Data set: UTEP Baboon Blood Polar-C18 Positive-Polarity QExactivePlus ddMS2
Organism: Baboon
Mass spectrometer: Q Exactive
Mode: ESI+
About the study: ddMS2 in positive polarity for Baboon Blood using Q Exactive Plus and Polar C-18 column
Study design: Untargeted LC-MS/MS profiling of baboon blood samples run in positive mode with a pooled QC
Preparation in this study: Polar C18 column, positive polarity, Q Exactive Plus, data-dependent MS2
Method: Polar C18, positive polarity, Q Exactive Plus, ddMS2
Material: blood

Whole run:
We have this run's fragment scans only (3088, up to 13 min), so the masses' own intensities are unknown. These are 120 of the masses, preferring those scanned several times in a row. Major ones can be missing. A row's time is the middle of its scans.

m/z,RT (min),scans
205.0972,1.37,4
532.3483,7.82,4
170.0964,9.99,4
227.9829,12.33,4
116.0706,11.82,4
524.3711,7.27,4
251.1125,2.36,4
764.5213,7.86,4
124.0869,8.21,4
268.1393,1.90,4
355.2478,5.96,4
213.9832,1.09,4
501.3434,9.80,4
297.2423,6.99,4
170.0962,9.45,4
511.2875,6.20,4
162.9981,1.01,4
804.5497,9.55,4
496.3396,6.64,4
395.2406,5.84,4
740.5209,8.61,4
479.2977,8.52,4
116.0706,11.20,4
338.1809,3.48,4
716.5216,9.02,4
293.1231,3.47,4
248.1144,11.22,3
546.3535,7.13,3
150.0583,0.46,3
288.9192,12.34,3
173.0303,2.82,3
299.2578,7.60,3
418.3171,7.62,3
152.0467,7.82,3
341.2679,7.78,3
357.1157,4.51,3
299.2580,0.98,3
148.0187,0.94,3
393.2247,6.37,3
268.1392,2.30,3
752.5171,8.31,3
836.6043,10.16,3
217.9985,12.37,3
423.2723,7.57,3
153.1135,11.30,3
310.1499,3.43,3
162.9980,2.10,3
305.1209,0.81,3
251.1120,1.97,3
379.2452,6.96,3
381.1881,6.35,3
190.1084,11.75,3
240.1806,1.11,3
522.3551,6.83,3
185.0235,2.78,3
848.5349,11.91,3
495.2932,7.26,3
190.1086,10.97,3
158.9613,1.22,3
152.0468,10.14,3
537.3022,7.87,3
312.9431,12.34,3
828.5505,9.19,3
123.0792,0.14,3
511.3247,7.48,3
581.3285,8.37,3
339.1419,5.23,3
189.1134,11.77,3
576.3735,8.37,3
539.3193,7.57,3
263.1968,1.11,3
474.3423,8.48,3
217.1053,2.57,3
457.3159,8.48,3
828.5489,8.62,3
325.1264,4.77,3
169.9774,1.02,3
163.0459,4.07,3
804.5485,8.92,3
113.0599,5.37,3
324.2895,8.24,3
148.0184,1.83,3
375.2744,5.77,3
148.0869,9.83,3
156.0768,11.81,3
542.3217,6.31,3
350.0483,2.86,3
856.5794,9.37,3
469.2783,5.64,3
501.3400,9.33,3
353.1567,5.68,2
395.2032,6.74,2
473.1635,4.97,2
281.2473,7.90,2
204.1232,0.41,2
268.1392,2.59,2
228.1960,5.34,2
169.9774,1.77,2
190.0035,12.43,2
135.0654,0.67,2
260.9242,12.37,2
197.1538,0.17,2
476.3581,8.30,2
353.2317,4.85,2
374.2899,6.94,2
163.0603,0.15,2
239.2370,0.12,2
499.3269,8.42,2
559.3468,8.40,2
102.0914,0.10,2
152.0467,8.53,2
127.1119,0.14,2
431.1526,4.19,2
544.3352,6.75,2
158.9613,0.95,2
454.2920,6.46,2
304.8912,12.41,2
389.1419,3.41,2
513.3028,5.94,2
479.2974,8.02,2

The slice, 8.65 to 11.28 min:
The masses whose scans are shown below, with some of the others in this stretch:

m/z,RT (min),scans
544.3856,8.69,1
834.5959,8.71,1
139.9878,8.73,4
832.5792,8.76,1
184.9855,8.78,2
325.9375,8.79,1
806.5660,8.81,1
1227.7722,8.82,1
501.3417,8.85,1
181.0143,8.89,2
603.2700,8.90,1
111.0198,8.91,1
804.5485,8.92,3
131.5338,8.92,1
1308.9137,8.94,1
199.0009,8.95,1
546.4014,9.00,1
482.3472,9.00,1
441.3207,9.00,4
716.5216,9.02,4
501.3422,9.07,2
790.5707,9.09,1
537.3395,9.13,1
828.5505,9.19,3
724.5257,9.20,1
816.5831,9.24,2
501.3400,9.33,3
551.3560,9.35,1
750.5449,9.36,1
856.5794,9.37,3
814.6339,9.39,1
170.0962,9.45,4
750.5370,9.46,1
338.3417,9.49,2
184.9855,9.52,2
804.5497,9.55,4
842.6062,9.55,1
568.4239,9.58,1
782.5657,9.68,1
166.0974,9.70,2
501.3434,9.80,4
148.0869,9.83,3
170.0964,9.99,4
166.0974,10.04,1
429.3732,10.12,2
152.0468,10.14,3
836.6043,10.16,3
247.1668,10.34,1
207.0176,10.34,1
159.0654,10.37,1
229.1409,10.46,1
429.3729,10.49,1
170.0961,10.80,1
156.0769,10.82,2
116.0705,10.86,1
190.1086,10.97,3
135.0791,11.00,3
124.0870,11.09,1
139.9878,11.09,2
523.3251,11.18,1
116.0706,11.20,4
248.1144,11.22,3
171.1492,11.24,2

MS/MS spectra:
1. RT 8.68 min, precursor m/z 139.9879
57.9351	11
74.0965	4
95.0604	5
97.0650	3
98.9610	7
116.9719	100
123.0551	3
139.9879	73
Reads as inorganic or metal-containing ion. A better scan would help confirm this.

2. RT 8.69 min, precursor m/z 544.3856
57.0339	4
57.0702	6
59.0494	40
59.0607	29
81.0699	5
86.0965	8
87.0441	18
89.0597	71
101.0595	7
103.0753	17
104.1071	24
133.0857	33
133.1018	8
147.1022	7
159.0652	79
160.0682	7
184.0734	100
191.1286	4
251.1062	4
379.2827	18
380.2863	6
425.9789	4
Small ions: 133.0857 C6H13O3+, 104.1071 C5H14NO+, 89.0597 C4H9O2+, 59.0607 C2H7N2+, 59.0494 C3H7O+. Possible markers: 133.0857 (polyethylene glycol unit), 104.1071 (choline), 89.0597 (polyethylene glycol unit). Formula: undetermined. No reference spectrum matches.

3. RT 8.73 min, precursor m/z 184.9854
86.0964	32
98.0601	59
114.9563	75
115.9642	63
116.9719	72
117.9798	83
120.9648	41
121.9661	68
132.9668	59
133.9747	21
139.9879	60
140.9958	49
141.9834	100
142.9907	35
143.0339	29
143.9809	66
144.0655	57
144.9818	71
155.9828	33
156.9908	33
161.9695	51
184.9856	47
Reads as inorganic or metal-containing ion.

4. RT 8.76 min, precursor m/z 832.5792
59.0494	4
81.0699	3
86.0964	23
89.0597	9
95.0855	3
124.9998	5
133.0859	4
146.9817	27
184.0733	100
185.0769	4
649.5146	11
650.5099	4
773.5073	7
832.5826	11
Tentative composition C46H84NNaO8P+. Likely class: Glycerophospholipids. A better scan would help confirm this.

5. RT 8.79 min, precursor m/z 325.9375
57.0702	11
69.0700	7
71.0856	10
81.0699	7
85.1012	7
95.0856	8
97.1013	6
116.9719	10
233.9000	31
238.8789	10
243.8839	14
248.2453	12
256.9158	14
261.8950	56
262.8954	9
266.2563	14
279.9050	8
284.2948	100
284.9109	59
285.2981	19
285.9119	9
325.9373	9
Reads as inorganic or metal-containing ion.

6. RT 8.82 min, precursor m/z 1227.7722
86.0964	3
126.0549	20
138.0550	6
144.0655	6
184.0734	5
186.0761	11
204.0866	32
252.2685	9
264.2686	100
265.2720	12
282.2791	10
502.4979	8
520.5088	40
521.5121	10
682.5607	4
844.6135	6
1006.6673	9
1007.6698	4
Small ions: 144.0655 C6H10NO3+, 138.0550 C7H8NO2+, 126.0549 C6H8NO2+. Formula: undetermined. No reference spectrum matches.

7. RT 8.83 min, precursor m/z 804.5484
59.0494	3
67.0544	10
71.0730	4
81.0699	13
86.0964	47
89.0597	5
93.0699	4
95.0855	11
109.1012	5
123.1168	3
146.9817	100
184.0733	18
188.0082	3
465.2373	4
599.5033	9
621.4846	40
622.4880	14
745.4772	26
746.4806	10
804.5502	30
Precursor loses C3H9N to 745.4772. Fragment formulas: 745.4772 C41H71NaO8P+, 146.9817 C2H5NaO4P+, 86.0964 C5H12N+, 81.0699 C6H9+. Tentatively the lipid PC 36:4 (C44H80NO8P, [M+Na]+).

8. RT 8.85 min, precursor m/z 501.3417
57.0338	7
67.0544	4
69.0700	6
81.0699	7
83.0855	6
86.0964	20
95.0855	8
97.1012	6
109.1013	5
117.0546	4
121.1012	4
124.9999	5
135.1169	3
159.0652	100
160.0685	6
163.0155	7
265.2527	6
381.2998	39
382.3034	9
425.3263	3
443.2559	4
Small ions: 159.0652 C7H11O4+, 95.0855 C7H11+, 86.0964 C5H12N+, 81.0699 C6H9+, 57.0338 C3H5O+. Formula: undetermined. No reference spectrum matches.

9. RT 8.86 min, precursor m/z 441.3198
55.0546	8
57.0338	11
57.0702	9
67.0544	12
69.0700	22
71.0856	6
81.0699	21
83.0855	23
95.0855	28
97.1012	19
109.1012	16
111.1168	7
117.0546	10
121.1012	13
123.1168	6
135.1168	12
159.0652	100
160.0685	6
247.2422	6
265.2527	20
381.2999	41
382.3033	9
Precursor loses C2H4O2 to 381.2999. Ion C25H45O6+, likely [M+H]+ of C25H44O6; structure open. Likely class: Glycerolipids.

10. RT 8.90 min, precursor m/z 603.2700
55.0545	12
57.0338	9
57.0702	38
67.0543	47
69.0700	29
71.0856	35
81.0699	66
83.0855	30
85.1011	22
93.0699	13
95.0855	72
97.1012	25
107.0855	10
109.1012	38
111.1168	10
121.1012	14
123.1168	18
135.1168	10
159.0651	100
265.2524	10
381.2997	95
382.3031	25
Small ions: 109.1012 C8H13+, 95.0855 C7H11+, 81.0699 C6H9+, 67.0543 C5H7+, 57.0702 C4H9+. Formula: undetermined. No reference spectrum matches.

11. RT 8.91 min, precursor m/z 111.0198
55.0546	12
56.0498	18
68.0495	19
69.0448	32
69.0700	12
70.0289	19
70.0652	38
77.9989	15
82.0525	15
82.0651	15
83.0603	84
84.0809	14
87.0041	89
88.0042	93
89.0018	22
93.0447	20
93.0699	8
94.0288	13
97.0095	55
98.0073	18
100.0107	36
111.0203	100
Formula: undetermined. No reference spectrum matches.

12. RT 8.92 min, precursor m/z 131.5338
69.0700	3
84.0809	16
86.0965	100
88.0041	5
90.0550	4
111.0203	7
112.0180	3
Formula: undetermined. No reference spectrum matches.

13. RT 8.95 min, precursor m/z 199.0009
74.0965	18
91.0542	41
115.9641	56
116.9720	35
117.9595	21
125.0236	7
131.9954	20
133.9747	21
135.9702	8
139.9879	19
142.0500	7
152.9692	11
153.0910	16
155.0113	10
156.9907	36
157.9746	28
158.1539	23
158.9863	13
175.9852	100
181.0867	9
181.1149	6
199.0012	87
Reads as inorganic or metal-containing ion. A better scan would help confirm this.

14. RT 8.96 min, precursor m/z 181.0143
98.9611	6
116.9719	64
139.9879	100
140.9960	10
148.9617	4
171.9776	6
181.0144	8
Reads as inorganic or metal-containing ion.

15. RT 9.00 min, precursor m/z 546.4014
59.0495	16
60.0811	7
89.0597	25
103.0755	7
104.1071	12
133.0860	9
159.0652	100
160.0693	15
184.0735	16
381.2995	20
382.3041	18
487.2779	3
Tentative composition C29H56NO8+.
Possible structures for C29H52O8 [M+NH4]+ (probability):
- 8% CCCCCCCCCCCCCCCCCC(CC(=O)OC(COC(C)=O)COC(C)=O)OC(C)=O (in silico)
- 3% CCCCCCC(CCCCCCCCCCCCC(=O)OCC(COC(C)=O)OC(C)=O)OC(C)=O (in silico)
- 3% CCCCCCCCCCCCCCCCCC(CC(=O)OCC(COC(C)=O)OC(C)=O)OC(C)=O (in silico)
- 86% none of these

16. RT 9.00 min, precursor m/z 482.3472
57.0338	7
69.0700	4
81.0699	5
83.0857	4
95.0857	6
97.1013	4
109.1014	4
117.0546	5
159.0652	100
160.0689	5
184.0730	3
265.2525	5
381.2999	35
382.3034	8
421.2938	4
Tentative composition C27H48NO6+. Another ion of the same compound would help confirm this.

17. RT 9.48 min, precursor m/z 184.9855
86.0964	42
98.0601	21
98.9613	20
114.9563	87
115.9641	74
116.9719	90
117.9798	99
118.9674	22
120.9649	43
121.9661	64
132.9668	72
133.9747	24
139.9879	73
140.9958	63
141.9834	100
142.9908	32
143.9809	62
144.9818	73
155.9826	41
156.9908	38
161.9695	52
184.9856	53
Reads as inorganic or metal-containing ion.

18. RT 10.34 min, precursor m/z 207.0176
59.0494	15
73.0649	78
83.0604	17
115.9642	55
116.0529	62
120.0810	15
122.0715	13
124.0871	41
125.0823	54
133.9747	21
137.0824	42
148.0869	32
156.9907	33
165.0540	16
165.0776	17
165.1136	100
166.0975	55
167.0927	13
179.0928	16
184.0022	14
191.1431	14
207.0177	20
Small ions: 83.0604 C4H7N2+, 59.0494 C3H7O+. Formula: undetermined. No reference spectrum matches.

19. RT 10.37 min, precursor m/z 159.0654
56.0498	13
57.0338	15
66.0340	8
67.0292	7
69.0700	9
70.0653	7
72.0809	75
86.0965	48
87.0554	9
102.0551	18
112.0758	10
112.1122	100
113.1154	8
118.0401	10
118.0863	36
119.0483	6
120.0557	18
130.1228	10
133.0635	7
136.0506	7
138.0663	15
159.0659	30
Small ions: 120.0557 C6H6N3+, 118.0401 C6H4N3+, 102.0551 C4H8NO2+, 57.0338 C3H5O+, 56.0498 C3H6N+. Formula: undetermined. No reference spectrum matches.

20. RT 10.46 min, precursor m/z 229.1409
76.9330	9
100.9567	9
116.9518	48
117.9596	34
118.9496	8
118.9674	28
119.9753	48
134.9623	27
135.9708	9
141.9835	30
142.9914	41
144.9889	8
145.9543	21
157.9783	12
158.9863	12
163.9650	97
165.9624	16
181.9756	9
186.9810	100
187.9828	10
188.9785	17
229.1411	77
Reads as inorganic or metal-containing ion.

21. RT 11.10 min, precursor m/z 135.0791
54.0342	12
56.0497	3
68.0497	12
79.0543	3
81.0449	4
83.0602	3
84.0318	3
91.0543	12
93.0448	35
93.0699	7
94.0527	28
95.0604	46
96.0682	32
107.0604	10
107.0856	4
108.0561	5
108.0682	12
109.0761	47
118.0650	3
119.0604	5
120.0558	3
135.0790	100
Precursor loses HCN to 108.0682. Small ions: 107.0604 C6H7N2+, 95.0604 C5H7N2+, 93.0448 C5H5N2+, 91.0543 C7H7+, 68.0497 C4H6N+. Possible markers: 91.0543 (benzyl or tropylium). Formula: undetermined. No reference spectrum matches.

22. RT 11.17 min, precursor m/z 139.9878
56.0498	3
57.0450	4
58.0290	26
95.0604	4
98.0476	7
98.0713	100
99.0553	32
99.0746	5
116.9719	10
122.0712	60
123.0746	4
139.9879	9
Formula: undetermined. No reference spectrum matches.

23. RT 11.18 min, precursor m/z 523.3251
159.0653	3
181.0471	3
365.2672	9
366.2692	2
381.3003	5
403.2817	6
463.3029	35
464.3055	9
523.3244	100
Precursor loses C2H4O2 to 463.3029. Fragment formulas: 463.3029 C25H44NaO6+, 403.2817 C23H40NaO4+. Tentatively 2,3-diacetyloxypropyl 12-acetyloxyoctadecanoate, CCCCCCC(CCCCCCCCCCC(=O)OCC(COC(C)=O)OC(C)=O)OC(C)=O or a related isomer (C27H48O8, [M+Na]+).
Possible structures for C27H48O8 [M+Na]+ (probability):
- 32% 2,3-diacetyloxypropyl 12-acetyloxyoctadecanoate, CCCCCCC(CCCCCCCCCCC(=O)OCC(COC(C)=O)OC(C)=O)OC(C)=O
- 7% 1,3-diacetyloxypropan-2-yl 12-acetyloxyoctadecanoate, CCCCCCC(CCCCCCCCCCC(=O)OC(COC(C)=O)COC(C)=O)OC(C)=O
- 6% CCCCCCCC(CCCCCCCCCC(=O)OCC(COC(C)=O)OC(C)=O)OC(C)=O
- 3% 2,3-diacetyloxypropyl 3-acetyloxyoctadecanoate, CCCCCCCCCCCCCCCC(CC(=O)OCC(COC(C)=O)OC(C)=O)OC(C)=O
- 52% none of these

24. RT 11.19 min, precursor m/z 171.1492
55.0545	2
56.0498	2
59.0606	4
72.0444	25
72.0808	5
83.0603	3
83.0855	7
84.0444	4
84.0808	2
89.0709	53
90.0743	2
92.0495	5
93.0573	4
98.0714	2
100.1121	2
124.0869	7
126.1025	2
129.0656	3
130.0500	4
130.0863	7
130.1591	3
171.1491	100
Ion C9H19N2O+, likely [M+H]+ of C9H18N2O; structure open.
Possible structures for C9H18N2O [M+H]+ (probability):
- 26% 3-Cyclohexyl-1,1-dimethylurea, CN(C)C(=O)NC1CCCCC1
- 74% none of these

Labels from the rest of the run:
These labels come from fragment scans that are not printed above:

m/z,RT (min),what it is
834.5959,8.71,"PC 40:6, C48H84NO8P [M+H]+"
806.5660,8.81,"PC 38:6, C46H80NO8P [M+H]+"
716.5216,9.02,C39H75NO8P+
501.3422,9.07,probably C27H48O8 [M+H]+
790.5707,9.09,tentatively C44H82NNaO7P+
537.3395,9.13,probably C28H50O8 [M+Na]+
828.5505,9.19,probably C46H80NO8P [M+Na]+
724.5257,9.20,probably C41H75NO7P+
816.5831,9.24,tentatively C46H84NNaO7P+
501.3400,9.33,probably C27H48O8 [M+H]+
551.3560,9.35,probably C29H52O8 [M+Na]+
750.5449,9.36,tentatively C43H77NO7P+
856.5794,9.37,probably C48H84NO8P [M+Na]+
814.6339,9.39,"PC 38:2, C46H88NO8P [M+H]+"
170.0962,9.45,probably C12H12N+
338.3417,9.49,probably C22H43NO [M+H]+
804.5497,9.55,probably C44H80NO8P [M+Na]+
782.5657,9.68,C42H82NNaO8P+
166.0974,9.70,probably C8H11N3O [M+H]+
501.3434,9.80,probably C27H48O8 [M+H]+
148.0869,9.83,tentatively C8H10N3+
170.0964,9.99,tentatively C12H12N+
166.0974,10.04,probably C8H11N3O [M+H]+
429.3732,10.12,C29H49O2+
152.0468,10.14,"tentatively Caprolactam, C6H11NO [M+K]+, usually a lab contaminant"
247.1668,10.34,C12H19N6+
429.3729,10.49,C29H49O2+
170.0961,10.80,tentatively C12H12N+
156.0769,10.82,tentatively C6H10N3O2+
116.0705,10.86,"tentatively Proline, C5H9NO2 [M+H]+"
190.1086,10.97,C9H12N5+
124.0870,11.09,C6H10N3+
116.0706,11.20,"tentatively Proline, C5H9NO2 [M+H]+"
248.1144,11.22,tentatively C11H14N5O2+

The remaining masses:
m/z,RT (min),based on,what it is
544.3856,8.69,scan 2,unknown
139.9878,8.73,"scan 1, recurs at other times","probably an inorganic or metal-containing ion (perhaps background, or a peak's tail)"
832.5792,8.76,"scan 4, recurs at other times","tentatively C46H84NNaO8P+ (perhaps background, or a peak's tail)"
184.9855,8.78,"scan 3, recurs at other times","probably an inorganic or metal-containing ion (perhaps background, or a peak's tail)"
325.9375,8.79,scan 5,probably an inorganic or metal-containing ion
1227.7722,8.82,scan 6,unknown
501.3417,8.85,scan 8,unknown
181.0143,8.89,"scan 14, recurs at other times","probably an inorganic or metal-containing ion (perhaps background, or a peak's tail)"
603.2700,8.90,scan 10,unknown
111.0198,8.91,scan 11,unknown
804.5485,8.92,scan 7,"tentatively PC 36:4, C44H80NO8P [M+Na]+"
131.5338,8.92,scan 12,unknown
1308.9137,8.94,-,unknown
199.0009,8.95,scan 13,probably an inorganic or metal-containing ion
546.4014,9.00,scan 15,tentatively C29H56NO8+
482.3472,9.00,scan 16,tentatively C27H48NO6+
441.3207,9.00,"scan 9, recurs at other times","probably C25H44O6 [M+H]+ (perhaps background, or a peak's tail)"
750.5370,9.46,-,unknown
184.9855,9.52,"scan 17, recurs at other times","probably an inorganic or metal-containing ion (perhaps background, or a peak's tail)"
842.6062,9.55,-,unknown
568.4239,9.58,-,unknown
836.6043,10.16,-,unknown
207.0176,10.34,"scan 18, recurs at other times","unknown (perhaps background, or a peak's tail)"
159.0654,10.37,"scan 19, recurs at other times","unknown (perhaps background, or a peak's tail)"
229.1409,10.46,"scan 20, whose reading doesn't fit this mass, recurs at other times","unknown (perhaps background, or a peak's tail)"
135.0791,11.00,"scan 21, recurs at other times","unknown (perhaps background, or a peak's tail)"
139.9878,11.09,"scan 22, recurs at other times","unknown (perhaps background, or a peak's tail)"
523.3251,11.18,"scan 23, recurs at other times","tentatively 2,3-diacetyloxypropyl 12-acetyloxyoctadecanoate or an isomer, C27H48O8 [M+Na]+ (perhaps background, or a peak's tail)"
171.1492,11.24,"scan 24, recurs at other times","probably C9H18N2O [M+H]+ (perhaps background, or a peak's tail)"